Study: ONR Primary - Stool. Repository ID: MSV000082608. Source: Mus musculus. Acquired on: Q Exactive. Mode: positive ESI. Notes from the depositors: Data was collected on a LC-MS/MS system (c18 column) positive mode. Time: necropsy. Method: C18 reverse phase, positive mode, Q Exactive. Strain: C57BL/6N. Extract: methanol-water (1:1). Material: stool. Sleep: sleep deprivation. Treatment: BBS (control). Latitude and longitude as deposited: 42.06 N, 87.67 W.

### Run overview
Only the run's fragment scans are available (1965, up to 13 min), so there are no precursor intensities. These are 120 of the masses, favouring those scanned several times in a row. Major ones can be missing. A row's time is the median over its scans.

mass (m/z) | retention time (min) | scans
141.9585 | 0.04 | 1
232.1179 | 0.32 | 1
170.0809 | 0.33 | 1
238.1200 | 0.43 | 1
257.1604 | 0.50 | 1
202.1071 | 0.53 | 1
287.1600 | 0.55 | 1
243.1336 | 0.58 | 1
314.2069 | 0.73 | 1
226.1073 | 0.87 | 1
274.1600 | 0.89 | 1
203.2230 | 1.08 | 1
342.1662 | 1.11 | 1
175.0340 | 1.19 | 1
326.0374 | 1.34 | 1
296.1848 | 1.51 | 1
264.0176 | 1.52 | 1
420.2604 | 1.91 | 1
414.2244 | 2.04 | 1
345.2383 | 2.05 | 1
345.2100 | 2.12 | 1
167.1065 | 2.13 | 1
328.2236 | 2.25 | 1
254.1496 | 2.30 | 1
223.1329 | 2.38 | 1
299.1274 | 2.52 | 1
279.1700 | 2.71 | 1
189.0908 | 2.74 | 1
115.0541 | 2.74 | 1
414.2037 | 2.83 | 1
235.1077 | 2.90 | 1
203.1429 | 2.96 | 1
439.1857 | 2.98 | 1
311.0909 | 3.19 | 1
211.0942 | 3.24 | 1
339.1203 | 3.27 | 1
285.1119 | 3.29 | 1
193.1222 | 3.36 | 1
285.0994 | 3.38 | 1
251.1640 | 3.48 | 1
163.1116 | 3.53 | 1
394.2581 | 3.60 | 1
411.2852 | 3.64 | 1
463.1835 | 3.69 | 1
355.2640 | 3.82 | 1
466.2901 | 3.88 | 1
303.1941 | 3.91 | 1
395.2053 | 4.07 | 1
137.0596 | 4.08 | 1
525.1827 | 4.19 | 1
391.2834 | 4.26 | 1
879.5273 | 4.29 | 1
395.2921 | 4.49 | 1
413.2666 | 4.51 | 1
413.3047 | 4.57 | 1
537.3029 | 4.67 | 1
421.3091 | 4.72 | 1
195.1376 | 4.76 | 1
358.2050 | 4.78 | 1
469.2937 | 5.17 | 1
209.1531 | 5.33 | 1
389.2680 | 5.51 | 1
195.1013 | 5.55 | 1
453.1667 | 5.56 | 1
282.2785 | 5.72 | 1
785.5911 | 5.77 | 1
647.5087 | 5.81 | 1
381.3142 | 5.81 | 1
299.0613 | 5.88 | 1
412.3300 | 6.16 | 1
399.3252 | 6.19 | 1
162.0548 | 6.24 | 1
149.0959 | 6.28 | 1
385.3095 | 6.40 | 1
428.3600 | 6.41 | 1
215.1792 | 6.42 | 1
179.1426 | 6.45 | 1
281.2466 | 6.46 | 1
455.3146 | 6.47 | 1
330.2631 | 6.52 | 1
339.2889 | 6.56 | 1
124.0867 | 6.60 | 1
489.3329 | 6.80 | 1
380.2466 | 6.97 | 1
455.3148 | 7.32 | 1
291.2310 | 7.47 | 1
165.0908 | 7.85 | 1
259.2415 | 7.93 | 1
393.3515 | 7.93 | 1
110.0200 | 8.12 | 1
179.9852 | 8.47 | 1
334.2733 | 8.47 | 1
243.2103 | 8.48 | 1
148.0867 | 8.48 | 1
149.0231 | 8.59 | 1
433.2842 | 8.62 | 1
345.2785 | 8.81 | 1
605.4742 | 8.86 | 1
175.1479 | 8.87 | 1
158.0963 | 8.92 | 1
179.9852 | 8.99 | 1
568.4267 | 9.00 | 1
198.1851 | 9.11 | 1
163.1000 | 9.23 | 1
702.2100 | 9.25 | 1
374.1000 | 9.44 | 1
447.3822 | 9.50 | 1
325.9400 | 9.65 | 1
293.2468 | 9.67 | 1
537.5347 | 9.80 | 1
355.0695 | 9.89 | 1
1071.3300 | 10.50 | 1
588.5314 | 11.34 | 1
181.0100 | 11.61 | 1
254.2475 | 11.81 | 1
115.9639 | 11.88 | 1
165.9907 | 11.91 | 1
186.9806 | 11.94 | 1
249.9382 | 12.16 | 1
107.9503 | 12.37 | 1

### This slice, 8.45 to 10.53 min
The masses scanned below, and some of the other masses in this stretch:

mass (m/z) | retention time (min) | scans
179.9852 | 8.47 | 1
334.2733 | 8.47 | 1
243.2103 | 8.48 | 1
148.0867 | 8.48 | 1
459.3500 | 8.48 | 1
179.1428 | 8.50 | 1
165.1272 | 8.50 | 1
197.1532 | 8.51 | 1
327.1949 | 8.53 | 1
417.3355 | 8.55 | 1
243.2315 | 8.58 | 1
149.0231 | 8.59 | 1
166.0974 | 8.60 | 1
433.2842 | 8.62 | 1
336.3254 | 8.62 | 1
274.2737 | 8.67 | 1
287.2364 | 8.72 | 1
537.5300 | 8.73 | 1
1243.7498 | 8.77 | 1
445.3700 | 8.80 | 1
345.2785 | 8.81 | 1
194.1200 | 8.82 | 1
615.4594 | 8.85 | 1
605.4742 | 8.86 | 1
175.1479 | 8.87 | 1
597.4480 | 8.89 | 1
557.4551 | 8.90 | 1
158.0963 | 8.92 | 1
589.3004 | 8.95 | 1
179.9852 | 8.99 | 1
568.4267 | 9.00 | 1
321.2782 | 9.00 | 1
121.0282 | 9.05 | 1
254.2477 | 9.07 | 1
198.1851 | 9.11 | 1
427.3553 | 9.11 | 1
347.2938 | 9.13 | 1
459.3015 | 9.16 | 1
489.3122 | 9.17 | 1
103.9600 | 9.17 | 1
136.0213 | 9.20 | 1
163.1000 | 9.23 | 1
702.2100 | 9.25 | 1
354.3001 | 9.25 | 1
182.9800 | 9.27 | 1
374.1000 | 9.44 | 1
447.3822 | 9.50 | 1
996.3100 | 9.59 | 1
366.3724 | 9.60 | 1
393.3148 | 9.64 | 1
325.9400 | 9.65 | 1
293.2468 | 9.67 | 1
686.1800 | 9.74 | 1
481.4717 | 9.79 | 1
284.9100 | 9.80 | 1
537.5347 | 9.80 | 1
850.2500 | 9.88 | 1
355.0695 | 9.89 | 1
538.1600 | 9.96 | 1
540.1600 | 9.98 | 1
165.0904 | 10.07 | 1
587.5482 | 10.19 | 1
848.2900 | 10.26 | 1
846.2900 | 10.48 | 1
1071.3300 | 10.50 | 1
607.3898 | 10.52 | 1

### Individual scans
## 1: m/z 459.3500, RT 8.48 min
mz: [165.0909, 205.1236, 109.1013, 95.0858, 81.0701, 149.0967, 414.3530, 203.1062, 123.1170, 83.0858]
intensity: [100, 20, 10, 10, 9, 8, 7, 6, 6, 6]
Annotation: Tentative formulas, best first: C26H51O4S+, score 0.27. Fragments with one fitting formula: 123.1170 C9H15+, 109.1013 C8H13+, 95.0858 C7H11+, 83.0858 C6H11+, 81.0701 C6H9+.

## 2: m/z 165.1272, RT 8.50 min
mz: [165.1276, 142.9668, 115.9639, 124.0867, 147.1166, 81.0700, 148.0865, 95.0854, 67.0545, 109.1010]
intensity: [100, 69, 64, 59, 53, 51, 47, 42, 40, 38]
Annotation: Best ion formula, uncertain: C11H17O+.

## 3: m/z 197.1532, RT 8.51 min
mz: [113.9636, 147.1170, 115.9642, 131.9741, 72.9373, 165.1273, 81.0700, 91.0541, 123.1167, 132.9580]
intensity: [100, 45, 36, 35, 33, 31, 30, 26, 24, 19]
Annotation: The ion is C12H21O2+. Another ion of the same compound would help confirm this. Some main peaks are unassigned, so the spectrum may be mixed.

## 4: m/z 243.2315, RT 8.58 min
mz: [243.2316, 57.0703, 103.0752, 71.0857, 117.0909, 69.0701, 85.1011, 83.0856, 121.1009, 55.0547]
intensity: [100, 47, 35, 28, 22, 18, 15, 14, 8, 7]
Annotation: Ion C15H31O2+, likely [M+H]+ of C15H30O2; structure open. Confidence 0.97. Class: Fatty Acyls.
Annotated peaks: 55.0547 C4H7+; 57.0703 C4H9+; 69.0701 C5H9+; 71.0857 C5H11+; 83.0856 C6H11+; 85.1011 C6H13+; 103.0752 C5H11O2+; 117.0909 C6H13O2+; 121.1009 C9H13+; 243.2316 C15H31O2+ precursor
Possible structures for C15H30O2 [M+H]+ (probability): 0.12 Pentadecanoic acid, CCCCCCCCCCCCCCC(=O)O; 0.04 Methyl tetradecanoate, CCCCCCCCCCCCCC(=O)OC; 0.84 other

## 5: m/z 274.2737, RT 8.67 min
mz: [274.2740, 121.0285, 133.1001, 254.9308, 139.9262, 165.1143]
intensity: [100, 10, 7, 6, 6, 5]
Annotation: Best ion formula, uncertain: C16H36NO2+.

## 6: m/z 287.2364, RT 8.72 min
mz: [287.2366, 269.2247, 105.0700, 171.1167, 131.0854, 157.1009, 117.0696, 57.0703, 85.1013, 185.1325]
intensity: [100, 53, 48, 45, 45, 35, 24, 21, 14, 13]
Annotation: The ion is C20H31O+. Confidence 1.00.
Annotated peaks: 57.0703 C4H9+; 85.1013 C6H13+; 105.0700 C8H9+; 117.0696 C9H9+; 131.0854 C10H11+; 157.1009 C12H13+; 171.1167 C13H15+; 185.1325 C14H17+; 287.2366 C20H31O+ precursor

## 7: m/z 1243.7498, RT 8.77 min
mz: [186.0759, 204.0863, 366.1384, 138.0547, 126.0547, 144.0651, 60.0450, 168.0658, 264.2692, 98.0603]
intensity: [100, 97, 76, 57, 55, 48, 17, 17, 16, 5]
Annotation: [M+H]+ of C60H110N2O24; a weak lead is iGb4Cer t18:0/16:1, CCCCCCC=CCCCCCCCC(=O)NC(COC1OC(CO)C(OC2OC(CO)C(O)C(OC3OC(CO)C(O)C(OC4OC(CO)C(O)C(O)C4NC(C)=O)C3O)C2O)C(O)C1O)C(O)C(O)CCCCCCCCCCCCCC or something close to it. Confidence 0.52. Class: Sphingolipids.
Annotated peaks: 60.0450 C2H6NO+; 98.0603 C5H8NO+; 126.0547 C6H8NO2+; 138.0547 C7H8NO2+; 144.0651 C6H10NO3+; 168.0658 C8H10NO3+; 186.0759 C8H12NO4+; 204.0863 C8H14NO5+; 264.2692 C18H34N+; 366.1384 C14H24NO10+

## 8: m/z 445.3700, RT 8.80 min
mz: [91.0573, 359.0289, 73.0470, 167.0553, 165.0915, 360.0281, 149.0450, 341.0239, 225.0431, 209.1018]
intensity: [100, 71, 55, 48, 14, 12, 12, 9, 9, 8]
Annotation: Reads as siloxane background ion. Confidence 0.95.

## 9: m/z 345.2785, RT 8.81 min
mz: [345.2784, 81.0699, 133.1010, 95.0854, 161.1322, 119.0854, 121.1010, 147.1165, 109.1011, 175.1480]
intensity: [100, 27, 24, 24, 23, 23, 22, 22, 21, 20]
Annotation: A weak lead: FA 22:4;O methyl ester, C23H38O3, [M+H-H2O]+. Confidence 0.58.
Annotated peaks: 81.0699 C6H9+; 95.0854 C7H11+; 109.1011 C8H13+; 119.0854 C9H11+; 121.1010 C9H13+; 133.1010 C10H13+; 147.1165 C11H15+; 161.1322 C12H17+; 175.1480 C13H19+; 345.2784 C23H37O2+ precursor

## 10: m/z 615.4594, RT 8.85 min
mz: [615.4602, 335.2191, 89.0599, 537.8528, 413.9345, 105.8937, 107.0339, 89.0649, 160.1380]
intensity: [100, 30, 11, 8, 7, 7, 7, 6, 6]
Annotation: Best ion formula, uncertain: C36H64NaO6+. Confidence 0.76.
Annotated peaks: 107.0339 C3H7O4+; 335.2191 C18H32NaO4+; 615.4602 C36H64NaO6+ precursor

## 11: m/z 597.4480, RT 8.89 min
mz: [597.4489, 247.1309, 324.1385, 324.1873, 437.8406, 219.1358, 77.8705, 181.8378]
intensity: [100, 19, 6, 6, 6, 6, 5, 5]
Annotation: Best ion formula, uncertain: C36H62NaO5+. Another ion of the same compound would help confirm this.

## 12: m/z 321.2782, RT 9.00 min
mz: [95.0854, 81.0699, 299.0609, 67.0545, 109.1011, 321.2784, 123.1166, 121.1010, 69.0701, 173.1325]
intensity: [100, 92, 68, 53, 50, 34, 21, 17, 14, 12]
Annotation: A weak lead: FA 20:2;O methyl ester, C21H38O3, [M+H-H2O]+. Confidence 0.82.
Annotated peaks: 67.0545 C5H7+; 69.0701 C5H9+; 81.0699 C6H9+; 95.0854 C7H11+; 109.1011 C8H13+; 121.1010 C9H13+; 123.1166 C9H15+; 173.1325 C13H17+; 321.2784 C21H37O2+ precursor

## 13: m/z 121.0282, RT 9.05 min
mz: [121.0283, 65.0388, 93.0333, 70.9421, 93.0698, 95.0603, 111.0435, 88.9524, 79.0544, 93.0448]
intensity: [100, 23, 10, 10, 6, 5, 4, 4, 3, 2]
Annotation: Likely Salicylic acid, O=C(O)c1ccccc1O (C7H6O3, [M+H-H2O]+).

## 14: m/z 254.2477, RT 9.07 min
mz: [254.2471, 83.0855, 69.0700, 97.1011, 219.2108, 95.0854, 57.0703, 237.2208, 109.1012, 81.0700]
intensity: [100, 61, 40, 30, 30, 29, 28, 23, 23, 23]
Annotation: Ion C16H32NO+, likely [M+H]+ of C16H31NO; structure open. Confidence 0.75.
Annotated peaks: 57.0703 C4H9+; 69.0700 C5H9+; 81.0700 C6H9+; 83.0855 C6H11+; 95.0854 C7H11+; 97.1011 C7H13+; 109.1012 C8H13+; 219.2108 C16H27+ (H2O + NH3 lost); 237.2208 C16H29O+ (NH3 lost); 254.2471 C16H32NO+ precursor

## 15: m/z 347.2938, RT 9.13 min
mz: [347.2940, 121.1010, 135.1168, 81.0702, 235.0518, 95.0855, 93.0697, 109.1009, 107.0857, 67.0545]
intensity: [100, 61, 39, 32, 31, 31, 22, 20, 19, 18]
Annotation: Best ion formula, uncertain: C23H39O2+. This spectrum alone may not be enough to confirm it. Confidence 0.76.
Annotated peaks: 67.0545 C5H7+; 81.0702 C6H9+; 93.0697 C7H9+; 95.0855 C7H11+; 107.0857 C8H11+; 109.1009 C8H13+; 121.1010 C9H13+; 135.1168 C10H15+; 347.2940 C23H39O2+ precursor

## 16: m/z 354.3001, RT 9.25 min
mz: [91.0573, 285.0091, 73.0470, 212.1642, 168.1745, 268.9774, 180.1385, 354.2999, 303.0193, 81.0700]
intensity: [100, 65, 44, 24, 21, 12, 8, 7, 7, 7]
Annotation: Fragments with one fitting formula: 168.1745 C11H22N+, 81.0700 C6H9+.

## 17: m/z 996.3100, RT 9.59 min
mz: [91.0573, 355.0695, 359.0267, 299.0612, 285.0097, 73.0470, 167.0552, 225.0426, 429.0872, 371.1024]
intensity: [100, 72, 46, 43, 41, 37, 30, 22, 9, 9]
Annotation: Reads as siloxane background ion. Confidence 0.95.

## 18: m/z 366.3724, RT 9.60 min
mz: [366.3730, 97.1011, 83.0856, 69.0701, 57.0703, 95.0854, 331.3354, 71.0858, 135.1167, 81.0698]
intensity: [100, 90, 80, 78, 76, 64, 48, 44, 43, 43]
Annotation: Ion C24H48NO+, likely [M+H]+ of C24H47NO; structure open. Confidence 0.95.
Annotated peaks: 57.0703 C4H9+; 69.0701 C5H9+; 71.0858 C5H11+; 81.0698 C6H9+; 83.0856 C6H11+; 95.0854 C7H11+; 97.1011 C7H13+; 135.1167 C10H15+; 331.3354 C24H43+ (H2O + NH3 lost); 366.3730 C24H48NO+ precursor

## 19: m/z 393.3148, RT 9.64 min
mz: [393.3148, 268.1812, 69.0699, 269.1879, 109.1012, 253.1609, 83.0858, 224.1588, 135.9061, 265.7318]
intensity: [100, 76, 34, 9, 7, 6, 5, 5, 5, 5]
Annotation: The ion is C28H41O+. Confidence 0.91.
Annotated peaks: 69.0699 C5H9+; 83.0858 C6H11+; 109.1012 C8H13+; 268.1812 C19H24O+•; 393.3148 C28H41O+ precursor
Possible structures for C28H40O [M+H]+ (probability): 0.10 CC(C)C(C)C=CC(C)C1CC=C2C3=C(CCC21C)C1(C)CCC(=O)C=C1CC3 (in silico); 0.90 other

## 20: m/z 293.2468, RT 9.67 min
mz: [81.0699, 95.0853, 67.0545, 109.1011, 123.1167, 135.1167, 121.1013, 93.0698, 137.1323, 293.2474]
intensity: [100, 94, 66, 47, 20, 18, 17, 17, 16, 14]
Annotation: A weak lead: FA 18:3 methyl ester, C19H32O2, [M+H]+. Confidence 0.83.
Annotated peaks: 67.0545 C5H7+; 81.0699 C6H9+; 93.0698 C7H9+; 95.0853 C7H11+; 109.1011 C8H13+; 121.1013 C9H13+; 123.1167 C9H15+; 135.1167 C10H15+; 137.1323 C10H17+; 293.2474 C19H33O2+ precursor

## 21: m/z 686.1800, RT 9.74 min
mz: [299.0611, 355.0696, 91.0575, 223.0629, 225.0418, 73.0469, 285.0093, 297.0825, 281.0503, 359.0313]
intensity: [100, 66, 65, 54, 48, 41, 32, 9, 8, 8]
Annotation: Reads as siloxane background ion. Confidence 0.95.

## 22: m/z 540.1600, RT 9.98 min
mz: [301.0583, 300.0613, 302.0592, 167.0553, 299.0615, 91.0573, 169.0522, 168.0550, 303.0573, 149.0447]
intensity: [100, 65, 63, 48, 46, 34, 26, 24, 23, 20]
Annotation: Fragments with one fitting formula: 168.0550 C10H6N3+.

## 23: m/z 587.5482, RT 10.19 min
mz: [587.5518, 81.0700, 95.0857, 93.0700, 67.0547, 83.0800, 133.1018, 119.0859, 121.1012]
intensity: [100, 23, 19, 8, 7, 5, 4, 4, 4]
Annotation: Tentative formulas, best first: C38H71N2O2+, score 0.44. Fragments with one fitting formula: 133.1018 C10H13+, 121.1012 C9H13+, 119.0859 C9H11+, 95.0857 C7H11+, 93.0700 C7H9+, 81.0700 C6H9+, 67.0547 C5H7+.

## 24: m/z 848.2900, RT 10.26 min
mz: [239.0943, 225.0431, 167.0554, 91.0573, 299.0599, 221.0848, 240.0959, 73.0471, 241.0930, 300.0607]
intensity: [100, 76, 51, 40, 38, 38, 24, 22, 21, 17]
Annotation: Reads as siloxane background ion. Confidence 0.95.

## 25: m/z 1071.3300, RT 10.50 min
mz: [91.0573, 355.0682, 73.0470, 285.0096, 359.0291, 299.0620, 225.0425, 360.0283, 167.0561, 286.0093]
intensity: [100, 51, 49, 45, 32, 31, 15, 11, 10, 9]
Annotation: Reads as siloxane background ion. Confidence 0.95.

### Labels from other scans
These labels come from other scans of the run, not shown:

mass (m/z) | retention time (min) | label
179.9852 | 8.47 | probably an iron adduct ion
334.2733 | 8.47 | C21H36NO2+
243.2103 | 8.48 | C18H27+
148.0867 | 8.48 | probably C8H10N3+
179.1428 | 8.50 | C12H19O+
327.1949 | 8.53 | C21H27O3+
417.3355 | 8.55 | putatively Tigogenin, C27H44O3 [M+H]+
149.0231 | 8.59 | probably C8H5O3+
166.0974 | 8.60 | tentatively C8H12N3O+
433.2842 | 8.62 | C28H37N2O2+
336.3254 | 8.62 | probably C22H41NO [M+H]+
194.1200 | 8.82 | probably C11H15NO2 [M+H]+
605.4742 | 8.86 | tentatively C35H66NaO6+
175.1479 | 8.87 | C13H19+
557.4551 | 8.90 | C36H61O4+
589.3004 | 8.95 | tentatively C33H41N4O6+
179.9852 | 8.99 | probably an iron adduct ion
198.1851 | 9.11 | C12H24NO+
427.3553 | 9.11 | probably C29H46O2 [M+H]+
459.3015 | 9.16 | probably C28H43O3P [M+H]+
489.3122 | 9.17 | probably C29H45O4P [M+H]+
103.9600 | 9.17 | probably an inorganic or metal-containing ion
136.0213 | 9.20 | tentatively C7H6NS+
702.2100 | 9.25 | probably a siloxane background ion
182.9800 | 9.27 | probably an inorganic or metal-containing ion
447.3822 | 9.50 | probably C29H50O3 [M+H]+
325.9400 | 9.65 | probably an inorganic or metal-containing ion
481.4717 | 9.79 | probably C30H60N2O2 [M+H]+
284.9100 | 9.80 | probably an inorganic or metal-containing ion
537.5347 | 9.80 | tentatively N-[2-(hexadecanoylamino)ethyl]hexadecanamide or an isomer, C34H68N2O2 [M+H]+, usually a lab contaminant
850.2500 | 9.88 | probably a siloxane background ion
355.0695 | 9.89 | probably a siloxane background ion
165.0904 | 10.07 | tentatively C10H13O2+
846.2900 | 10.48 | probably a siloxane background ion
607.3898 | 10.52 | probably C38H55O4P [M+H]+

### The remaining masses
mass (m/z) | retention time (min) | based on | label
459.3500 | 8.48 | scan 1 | unknown
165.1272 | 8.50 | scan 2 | tentatively C11H17O+
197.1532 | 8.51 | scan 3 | probably C12H21O2+ (the spectrum may be mixed)
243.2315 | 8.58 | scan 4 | probably C15H30O2 [M+H]+
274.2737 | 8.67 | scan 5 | tentatively C16H36NO2+
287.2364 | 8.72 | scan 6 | C20H31O+
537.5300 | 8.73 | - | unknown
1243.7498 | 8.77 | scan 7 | tentatively iGb4Cer t18:0/16:1 or an isomer, C60H110N2O24 [M+H]+
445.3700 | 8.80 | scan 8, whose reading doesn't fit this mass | unknown
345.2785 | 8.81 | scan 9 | tentatively FA 22:4;O methyl ester, C23H38O3 [M+H-H2O]+
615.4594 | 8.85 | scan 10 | tentatively C36H64NaO6+
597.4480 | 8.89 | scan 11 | tentatively C36H62NaO5+
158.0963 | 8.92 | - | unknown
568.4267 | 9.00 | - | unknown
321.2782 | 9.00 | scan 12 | tentatively FA 20:2;O methyl ester, C21H38O3 [M+H-H2O]+
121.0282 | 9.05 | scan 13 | likely Salicylic acid, C7H6O3 [M+H-H2O]+
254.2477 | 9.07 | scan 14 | probably C16H31NO [M+H]+
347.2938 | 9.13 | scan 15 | tentatively C23H39O2+
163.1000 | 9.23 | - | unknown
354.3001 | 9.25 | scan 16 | unknown
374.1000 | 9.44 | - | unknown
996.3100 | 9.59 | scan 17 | probably a siloxane background ion
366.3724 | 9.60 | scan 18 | probably C24H47NO [M+H]+
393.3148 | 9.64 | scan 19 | C28H41O+
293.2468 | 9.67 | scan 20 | tentatively FA 18:3 methyl ester, C19H32O2 [M+H]+
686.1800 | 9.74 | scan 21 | probably a siloxane background ion
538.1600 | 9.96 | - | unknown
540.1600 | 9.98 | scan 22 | unknown
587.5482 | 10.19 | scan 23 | unknown
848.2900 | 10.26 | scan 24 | probably a siloxane background ion
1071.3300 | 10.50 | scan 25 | probably a siloxane background ion